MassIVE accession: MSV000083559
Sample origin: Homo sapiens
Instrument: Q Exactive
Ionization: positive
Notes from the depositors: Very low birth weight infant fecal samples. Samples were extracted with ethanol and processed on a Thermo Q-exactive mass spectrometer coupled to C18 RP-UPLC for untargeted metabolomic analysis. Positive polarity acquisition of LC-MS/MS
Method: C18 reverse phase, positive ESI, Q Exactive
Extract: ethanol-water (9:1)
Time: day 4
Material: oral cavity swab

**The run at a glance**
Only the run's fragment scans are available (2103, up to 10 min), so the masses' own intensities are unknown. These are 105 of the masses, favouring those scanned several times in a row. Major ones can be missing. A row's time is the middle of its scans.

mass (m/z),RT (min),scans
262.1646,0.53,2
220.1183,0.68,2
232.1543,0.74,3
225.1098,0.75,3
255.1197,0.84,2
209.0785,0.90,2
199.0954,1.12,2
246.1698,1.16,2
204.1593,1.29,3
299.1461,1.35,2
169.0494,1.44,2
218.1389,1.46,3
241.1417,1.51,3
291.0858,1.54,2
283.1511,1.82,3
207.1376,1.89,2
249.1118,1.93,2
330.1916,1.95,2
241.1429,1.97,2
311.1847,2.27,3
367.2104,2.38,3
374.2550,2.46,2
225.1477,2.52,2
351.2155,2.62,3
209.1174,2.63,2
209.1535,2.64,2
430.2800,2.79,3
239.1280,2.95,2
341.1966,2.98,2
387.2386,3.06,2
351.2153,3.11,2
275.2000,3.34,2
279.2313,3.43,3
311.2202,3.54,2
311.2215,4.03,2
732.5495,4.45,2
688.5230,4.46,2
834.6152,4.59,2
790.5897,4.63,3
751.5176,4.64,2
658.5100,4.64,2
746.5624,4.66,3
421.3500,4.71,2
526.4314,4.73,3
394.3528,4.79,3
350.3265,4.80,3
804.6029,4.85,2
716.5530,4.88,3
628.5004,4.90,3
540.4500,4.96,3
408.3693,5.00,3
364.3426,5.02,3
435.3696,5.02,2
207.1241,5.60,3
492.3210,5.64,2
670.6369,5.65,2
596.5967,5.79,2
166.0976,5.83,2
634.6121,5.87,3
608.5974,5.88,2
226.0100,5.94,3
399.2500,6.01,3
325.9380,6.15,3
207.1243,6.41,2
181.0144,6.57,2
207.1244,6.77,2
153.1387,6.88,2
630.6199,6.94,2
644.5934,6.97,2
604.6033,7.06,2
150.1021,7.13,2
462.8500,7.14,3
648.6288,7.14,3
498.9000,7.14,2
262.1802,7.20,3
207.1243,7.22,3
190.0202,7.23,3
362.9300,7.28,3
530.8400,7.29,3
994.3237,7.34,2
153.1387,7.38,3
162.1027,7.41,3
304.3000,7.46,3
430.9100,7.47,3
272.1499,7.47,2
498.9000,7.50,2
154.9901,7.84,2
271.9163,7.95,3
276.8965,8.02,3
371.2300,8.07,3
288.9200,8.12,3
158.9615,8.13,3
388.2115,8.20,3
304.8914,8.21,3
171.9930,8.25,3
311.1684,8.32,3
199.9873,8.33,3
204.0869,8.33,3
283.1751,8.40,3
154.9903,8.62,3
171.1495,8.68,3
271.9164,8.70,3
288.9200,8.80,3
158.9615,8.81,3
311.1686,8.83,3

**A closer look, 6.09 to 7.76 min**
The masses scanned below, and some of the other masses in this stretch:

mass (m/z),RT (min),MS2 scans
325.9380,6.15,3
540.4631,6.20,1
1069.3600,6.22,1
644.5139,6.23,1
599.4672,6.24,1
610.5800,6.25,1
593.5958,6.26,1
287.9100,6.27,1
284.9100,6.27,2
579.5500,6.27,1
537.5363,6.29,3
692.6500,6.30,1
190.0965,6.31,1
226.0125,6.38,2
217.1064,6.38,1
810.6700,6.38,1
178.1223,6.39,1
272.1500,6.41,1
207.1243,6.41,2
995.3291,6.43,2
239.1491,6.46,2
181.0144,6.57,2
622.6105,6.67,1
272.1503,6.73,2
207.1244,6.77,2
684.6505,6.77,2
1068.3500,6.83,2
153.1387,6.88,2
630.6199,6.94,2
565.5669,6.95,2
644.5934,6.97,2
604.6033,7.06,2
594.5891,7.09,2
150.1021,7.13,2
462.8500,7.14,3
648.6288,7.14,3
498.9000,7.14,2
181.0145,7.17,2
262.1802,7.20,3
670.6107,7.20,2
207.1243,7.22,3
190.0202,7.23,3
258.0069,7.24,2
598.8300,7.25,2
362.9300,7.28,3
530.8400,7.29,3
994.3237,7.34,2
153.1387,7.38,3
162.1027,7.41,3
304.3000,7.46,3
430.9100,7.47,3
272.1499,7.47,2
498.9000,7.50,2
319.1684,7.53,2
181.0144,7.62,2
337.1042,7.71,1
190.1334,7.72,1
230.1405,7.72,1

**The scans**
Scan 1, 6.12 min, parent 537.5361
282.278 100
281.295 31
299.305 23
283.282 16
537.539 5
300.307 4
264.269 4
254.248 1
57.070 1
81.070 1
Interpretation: Tentatively N-[2-(hexadecanoylamino)ethyl]hexadecanamide, CCCCCCCCCCCCCCCC(=O)NCCNC(=O)CCCCCCCCCCCCCCC or a related isomer (C34H68N2O2, [M+H]+). Class: Fatty Acyls.
Annotated peaks: 281.295: C18H37N2+ | 282.278: C18H36NO+ | 299.305: C18H39N2O+ | 537.539: precursor

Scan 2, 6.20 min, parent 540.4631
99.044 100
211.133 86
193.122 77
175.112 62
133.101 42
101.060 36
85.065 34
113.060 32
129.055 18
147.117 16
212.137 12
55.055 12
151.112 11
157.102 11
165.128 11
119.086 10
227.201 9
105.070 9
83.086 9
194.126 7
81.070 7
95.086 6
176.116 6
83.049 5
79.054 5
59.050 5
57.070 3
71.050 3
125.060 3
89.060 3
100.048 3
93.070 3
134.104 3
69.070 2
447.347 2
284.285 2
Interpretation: Best ion formula, uncertain: C32H62NO5+.
Annotated peaks: 55.055: C4H7+ | 59.050: C3H7O+ | 79.054: C6H7+ | 81.070: C6H9+ | 83.049: C5H7O+ | 83.086: C6H11+ | 85.065: C5H9O+ | 95.086: C7H11+ | 99.044: C5H7O2+ | 101.060: C5H9O2+ | 105.070: C8H9+ | 113.060: C6H9O2+ | 119.086: C9H11+ | 129.055: C6H9O3+ | 133.101: C10H13+ | 147.117: C11H15+ | 151.112: C10H15O+ | 157.102: C12H13+ | 165.128: C11H17O+ | 175.112: C12H15O+ | 193.122: C12H17O2+ | 211.133: C12H19O3+ | 227.201: C14H27O2+

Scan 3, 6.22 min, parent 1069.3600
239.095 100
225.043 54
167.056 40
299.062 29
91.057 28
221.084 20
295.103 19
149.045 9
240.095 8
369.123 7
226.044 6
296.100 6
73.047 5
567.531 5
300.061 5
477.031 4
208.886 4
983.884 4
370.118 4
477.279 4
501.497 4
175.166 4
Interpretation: Likely siloxane background ion.

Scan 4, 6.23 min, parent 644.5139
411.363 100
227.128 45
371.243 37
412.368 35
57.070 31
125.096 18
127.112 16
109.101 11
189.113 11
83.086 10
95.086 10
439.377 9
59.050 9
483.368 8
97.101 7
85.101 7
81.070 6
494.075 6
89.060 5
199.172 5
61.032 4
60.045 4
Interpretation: Fragments with one fitting formula: 109.101 C8H13+, 97.101 C7H13+, 95.086 C7H11+, 89.060 C4H9O2+, 85.101 C6H13+, 83.086 C6H11+, 81.070 C6H9+, 59.050 C3H7O+, 57.070 C4H9+.

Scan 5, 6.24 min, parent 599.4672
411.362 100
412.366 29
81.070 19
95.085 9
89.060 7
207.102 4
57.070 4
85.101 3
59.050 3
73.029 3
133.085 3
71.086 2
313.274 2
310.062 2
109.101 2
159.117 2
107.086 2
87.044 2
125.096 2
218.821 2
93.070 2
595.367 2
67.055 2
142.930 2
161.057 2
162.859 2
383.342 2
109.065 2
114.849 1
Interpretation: Likely formula C38H62O5 ([M+H]+, ion C38H63O5+). Class: Steroids and steroid derivatives.
Ranked candidates for C38H62O5 [M+H]+: CCC(CCC(C)C1CCC2C3C(=O)C=C4CC(OC(=O)CCCCCCCC(=O)O)CCC4(C)C3CCC12C)C(C)C (in silico) (0.13) | CCCCCCCCCCCCC=CC12C(=O)OC3(C)OC4(C)OC(=O)C(=CC1CCCCCCCCCCCC)C4C32 (0.06) | none of these (0.81)
Annotated peaks: 81.070: C6H9+ | 95.085: C7H11+ | 411.362: C29H47O+

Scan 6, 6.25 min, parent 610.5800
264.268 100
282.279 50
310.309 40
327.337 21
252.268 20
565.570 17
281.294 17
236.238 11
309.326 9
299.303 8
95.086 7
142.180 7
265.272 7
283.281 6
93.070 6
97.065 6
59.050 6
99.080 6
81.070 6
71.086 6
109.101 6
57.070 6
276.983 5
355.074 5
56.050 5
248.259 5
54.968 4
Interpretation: Likely formula C38H75NO4 ([M+H]+, ion C38H76NO4+). A better scan would help confirm this.
Annotated peaks: 56.050: C3H6N+ | 57.070: C4H9+ | 59.050: C3H7O+ | 71.086: C5H11+ | 81.070: C6H9+ | 93.070: C7H9+ | 95.086: C7H11+ | 97.065: C6H9O+ | 99.080: C6H11O+ | 109.101: C8H13+ | 236.238: C16H30N+ | 252.268: C17H34N+ | 264.268: C18H34N+ | 282.279: C18H36NO+ | 310.309: C20H40NO+

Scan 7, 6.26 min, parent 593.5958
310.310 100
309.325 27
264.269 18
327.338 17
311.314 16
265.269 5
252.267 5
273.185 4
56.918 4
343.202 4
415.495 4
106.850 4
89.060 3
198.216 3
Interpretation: Likely CCCCCCCCCCCCCCCCCC(=O)NCCNC(=O)CCCCCCCCCCCCCCCCC or a close isomer (C38H76N2O2, [M+H]+). Class: Fatty Acyls.
Annotated peaks: 252.267: C17H34N+ | 264.269: C18H34N+ | 309.325: C20H41N2+ | 310.310: C20H40NO+ | 327.338: C20H43N2O+

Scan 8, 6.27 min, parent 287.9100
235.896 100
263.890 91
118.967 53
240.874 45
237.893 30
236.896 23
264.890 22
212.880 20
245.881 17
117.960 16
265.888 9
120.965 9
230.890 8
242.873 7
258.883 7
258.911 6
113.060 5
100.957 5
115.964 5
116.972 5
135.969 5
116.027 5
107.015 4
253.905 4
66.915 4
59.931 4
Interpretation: Likely inorganic or metal-containing ion.

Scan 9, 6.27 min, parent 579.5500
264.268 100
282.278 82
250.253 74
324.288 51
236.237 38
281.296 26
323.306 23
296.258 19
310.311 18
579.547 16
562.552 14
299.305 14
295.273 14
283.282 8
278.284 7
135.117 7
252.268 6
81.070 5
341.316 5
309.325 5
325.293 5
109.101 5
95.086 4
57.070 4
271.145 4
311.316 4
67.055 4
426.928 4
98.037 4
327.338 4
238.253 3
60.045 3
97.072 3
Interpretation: Likely formula C36H70N2O3 ([M+H]+, ion C36H71N2O3+). A better scan would help confirm this.
Annotated peaks: 81.070: C6H9+ | 95.086: C7H11+ | 109.101: C8H13+ | 135.117: C10H15+ | 236.237: C16H30N+ | 250.253: C17H32N+ | 252.268: C17H34N+ | 264.268: C18H34N+ | 278.284: C19H36N+ | 281.296: C18H37N2+ | 282.278: C18H36NO+ | 295.273: C18H35N2O+ | 296.258: C18H34NO2+ | 299.305: C18H39N2O+ | 309.325: C20H41N2+ | 310.311: C20H40NO+ | 323.306: C20H39N2O+ | 341.316: C20H41N2O2+ | 579.547: precursor

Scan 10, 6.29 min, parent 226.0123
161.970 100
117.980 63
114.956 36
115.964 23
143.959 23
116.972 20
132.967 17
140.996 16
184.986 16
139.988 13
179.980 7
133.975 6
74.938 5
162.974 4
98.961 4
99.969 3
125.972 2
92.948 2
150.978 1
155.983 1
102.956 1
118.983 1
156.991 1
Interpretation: Likely inorganic or metal-containing ion.

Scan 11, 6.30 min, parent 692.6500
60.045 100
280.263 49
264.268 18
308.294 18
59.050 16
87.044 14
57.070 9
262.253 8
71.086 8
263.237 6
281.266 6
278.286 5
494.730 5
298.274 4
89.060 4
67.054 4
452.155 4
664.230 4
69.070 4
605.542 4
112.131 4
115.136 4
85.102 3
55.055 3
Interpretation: Fragments with one fitting formula: 87.044 C4H7O2+, 71.086 C5H11+, 60.045 C2H6NO+, 59.050 C3H7O+, 57.070 C4H9+.

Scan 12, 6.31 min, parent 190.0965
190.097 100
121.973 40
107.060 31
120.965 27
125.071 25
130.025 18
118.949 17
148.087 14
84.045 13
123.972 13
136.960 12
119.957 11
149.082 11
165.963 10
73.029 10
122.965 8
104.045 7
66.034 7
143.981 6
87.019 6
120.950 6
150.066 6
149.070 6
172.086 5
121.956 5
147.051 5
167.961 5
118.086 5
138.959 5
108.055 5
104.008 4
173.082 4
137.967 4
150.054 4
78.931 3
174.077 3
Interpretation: Likely formula C10H11N3O ([M+H]+, ion C10H12N3O+).

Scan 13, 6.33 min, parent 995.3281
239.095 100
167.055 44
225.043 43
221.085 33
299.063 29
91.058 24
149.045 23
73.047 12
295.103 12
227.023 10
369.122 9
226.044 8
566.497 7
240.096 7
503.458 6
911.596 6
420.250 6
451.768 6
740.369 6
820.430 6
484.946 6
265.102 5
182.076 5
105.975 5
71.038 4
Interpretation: Likely siloxane background ion.

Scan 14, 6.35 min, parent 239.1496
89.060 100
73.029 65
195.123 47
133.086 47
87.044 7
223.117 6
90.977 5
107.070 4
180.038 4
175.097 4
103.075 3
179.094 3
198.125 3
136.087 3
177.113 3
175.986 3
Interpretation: Likely pentaethylene glycol, OCCOCCOCCOCCOCCO (C10H22O6, [M+H]+). Class: Organooxygen compounds.
Ranked candidates for C10H22O6 [M+H]+: pentaethylene glycol, OCCOCCOCCOCCOCCO (0.88) | none of these (0.12)
Annotated peaks: 73.029: C3H5O2+ | 87.044: C4H7O2+ | 89.060: C4H9O2+ | 107.070: C4H11O3+ | 133.086: C6H13O3+ | 195.123: C8H19O5+ (C2H4O lost) | 223.117: C9H19O6+ (CH4 lost)

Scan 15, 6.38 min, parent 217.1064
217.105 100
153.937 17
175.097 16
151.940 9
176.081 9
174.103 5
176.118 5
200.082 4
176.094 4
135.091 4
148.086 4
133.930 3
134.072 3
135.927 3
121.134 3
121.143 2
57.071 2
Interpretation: Fragments with one fitting formula: 135.091 C8H11N2+, 57.071 C4H9+.

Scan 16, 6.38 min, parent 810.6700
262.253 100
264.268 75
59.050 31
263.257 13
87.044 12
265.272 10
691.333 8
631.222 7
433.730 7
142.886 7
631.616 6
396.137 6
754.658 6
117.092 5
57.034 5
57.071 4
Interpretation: Fragments with one fitting formula: 117.092 C6H13O2+, 87.044 C4H7O2+, 59.050 C3H7O+, 57.034 C3H5O+.

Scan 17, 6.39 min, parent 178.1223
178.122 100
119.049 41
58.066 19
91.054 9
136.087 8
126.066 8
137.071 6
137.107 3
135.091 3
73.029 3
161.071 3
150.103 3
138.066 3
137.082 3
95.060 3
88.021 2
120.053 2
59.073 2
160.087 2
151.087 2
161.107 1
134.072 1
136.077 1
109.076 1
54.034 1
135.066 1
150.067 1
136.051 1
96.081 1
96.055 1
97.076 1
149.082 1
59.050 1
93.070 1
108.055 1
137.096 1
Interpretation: Likely formula C11H16NO ([M]+, ion C11H16NO+). A better scan would help confirm this.
Ranked candidates for C11H16NO [M]+: trimethyl(phenacyl)azanium, C[N+](C)(C)CC(=O)c1ccccc1 (0.26) | (3-formylphenyl)methyl-trimethylazanium, C[N+](C)(C)Cc1cccc(C=O)c1 (0.03) | (2-formylphenyl)methyl-trimethylazanium, C[N+](C)(C)Cc1ccccc1C=O (0.03) | none of these (0.68)
Annotated peaks: 58.066: C3H8N+ | 91.054: C7H7+ (C4H9NO lost) | 119.049: C8H7O+ (C3H9N lost) | 178.122: precursor

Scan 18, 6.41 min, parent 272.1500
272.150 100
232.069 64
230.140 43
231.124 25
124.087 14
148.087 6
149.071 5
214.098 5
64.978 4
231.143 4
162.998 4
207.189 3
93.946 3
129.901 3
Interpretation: Precursor loses C2H2O to 230.140. Fragments with one fitting formula: 148.087 C8H10N3+, 124.087 C6H10N3+.

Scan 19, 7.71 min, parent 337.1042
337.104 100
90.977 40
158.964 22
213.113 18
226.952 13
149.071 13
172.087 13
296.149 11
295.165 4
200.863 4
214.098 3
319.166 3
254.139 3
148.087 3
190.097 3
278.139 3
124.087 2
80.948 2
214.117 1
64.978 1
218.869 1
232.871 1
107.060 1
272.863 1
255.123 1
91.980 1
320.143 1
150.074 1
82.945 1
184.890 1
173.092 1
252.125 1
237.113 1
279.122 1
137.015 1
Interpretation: Best ion formula, uncertain: C18H18NaO5+. This ion alone may not settle the call.

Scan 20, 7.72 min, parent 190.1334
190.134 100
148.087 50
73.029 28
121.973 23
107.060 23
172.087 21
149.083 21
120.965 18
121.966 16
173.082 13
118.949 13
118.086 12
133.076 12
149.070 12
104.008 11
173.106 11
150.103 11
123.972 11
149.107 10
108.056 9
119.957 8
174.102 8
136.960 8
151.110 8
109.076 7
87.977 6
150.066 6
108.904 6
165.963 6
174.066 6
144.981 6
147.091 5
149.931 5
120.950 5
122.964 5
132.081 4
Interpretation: Best ion formula, uncertain: C11H16N3+. The call may need more than this one scan.

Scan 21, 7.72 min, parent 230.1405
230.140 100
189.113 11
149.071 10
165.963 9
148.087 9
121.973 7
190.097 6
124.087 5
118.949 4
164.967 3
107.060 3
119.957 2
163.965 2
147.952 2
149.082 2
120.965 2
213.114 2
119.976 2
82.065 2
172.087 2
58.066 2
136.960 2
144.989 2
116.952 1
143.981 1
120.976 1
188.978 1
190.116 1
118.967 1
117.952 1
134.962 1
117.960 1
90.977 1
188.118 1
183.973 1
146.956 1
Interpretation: Best ion formula, uncertain: C12H16N5+.

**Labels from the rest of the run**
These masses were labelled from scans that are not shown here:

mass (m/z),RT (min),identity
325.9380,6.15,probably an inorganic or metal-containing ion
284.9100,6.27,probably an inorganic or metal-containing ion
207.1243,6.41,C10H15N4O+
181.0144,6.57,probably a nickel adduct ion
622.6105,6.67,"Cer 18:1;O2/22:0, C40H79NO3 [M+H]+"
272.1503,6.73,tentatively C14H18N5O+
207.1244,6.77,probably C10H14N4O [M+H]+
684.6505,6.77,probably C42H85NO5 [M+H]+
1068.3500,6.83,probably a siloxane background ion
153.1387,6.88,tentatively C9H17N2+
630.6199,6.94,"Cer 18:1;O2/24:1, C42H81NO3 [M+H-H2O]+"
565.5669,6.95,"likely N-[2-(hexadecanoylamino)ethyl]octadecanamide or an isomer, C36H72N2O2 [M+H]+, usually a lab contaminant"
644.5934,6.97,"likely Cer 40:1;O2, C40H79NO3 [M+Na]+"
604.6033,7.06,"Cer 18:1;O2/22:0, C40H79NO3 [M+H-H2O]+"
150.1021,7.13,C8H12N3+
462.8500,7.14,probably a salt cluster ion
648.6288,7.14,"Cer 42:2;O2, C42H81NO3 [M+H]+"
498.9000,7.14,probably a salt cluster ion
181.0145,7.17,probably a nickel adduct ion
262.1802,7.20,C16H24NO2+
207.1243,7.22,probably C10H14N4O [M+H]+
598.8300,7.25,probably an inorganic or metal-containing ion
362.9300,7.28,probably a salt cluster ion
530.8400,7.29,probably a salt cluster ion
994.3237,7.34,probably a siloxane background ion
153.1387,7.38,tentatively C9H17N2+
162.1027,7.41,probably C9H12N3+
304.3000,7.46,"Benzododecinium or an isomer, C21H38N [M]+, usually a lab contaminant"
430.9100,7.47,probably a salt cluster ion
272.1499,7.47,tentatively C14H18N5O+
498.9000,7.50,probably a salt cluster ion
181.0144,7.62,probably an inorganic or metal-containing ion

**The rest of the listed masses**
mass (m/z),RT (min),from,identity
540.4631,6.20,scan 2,tentatively C32H62NO5+
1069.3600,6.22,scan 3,probably a siloxane background ion
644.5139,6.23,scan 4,no label
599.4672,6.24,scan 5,probably C38H62O5 [M+H]+
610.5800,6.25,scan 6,probably C38H75NO4 [M+H]+
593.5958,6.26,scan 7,"likely CCCCCCCCCCCCCCCCCC(=O)NCCNC(=O)CCCCCCCCCCCCCCCCC or an isomer, C38H76N2O2 [M+H]+, usually a lab contaminant"
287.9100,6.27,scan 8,probably an inorganic or metal-containing ion
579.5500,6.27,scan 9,probably C36H70N2O3 [M+H]+
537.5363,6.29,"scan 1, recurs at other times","tentatively N-[2-(hexadecanoylamino)ethyl]hexadecanamide or an isomer, C34H68N2O2 [M+H]+, usually a lab contaminant (perhaps background, or a peak's tail)"
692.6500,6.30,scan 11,no label
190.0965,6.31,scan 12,probably C10H11N3O [M+H]+
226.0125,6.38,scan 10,probably an inorganic or metal-containing ion
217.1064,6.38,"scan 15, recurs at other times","no label (perhaps background, or a peak's tail)"
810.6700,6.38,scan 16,no label
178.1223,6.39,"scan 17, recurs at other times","probably C11H16NO [M]+ (perhaps background, or a peak's tail)"
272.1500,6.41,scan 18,no label
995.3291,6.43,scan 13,probably a siloxane background ion
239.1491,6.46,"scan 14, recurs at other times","likely pentaethylene glycol, C10H22O6 [M+H]+, usually a lab contaminant (perhaps background, or a peak's tail)"
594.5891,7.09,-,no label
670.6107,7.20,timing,probably [M+Na]+ of the molecule that gives 648.6288 (Cer 42:2;O2)
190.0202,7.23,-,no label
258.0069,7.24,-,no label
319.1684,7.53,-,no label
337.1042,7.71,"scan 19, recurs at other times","tentatively C18H18NaO5+ (perhaps background, or a peak's tail)"
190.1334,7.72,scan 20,tentatively C11H16N3+
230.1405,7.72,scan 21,tentatively C12H16N5+

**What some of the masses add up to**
- At 7.14 min, 2 masses probably come from one molecule, Cer 42:2;O2 (C42H81NO3): 648.6288 [M+H]+ and 670.6107 [M+Na]+.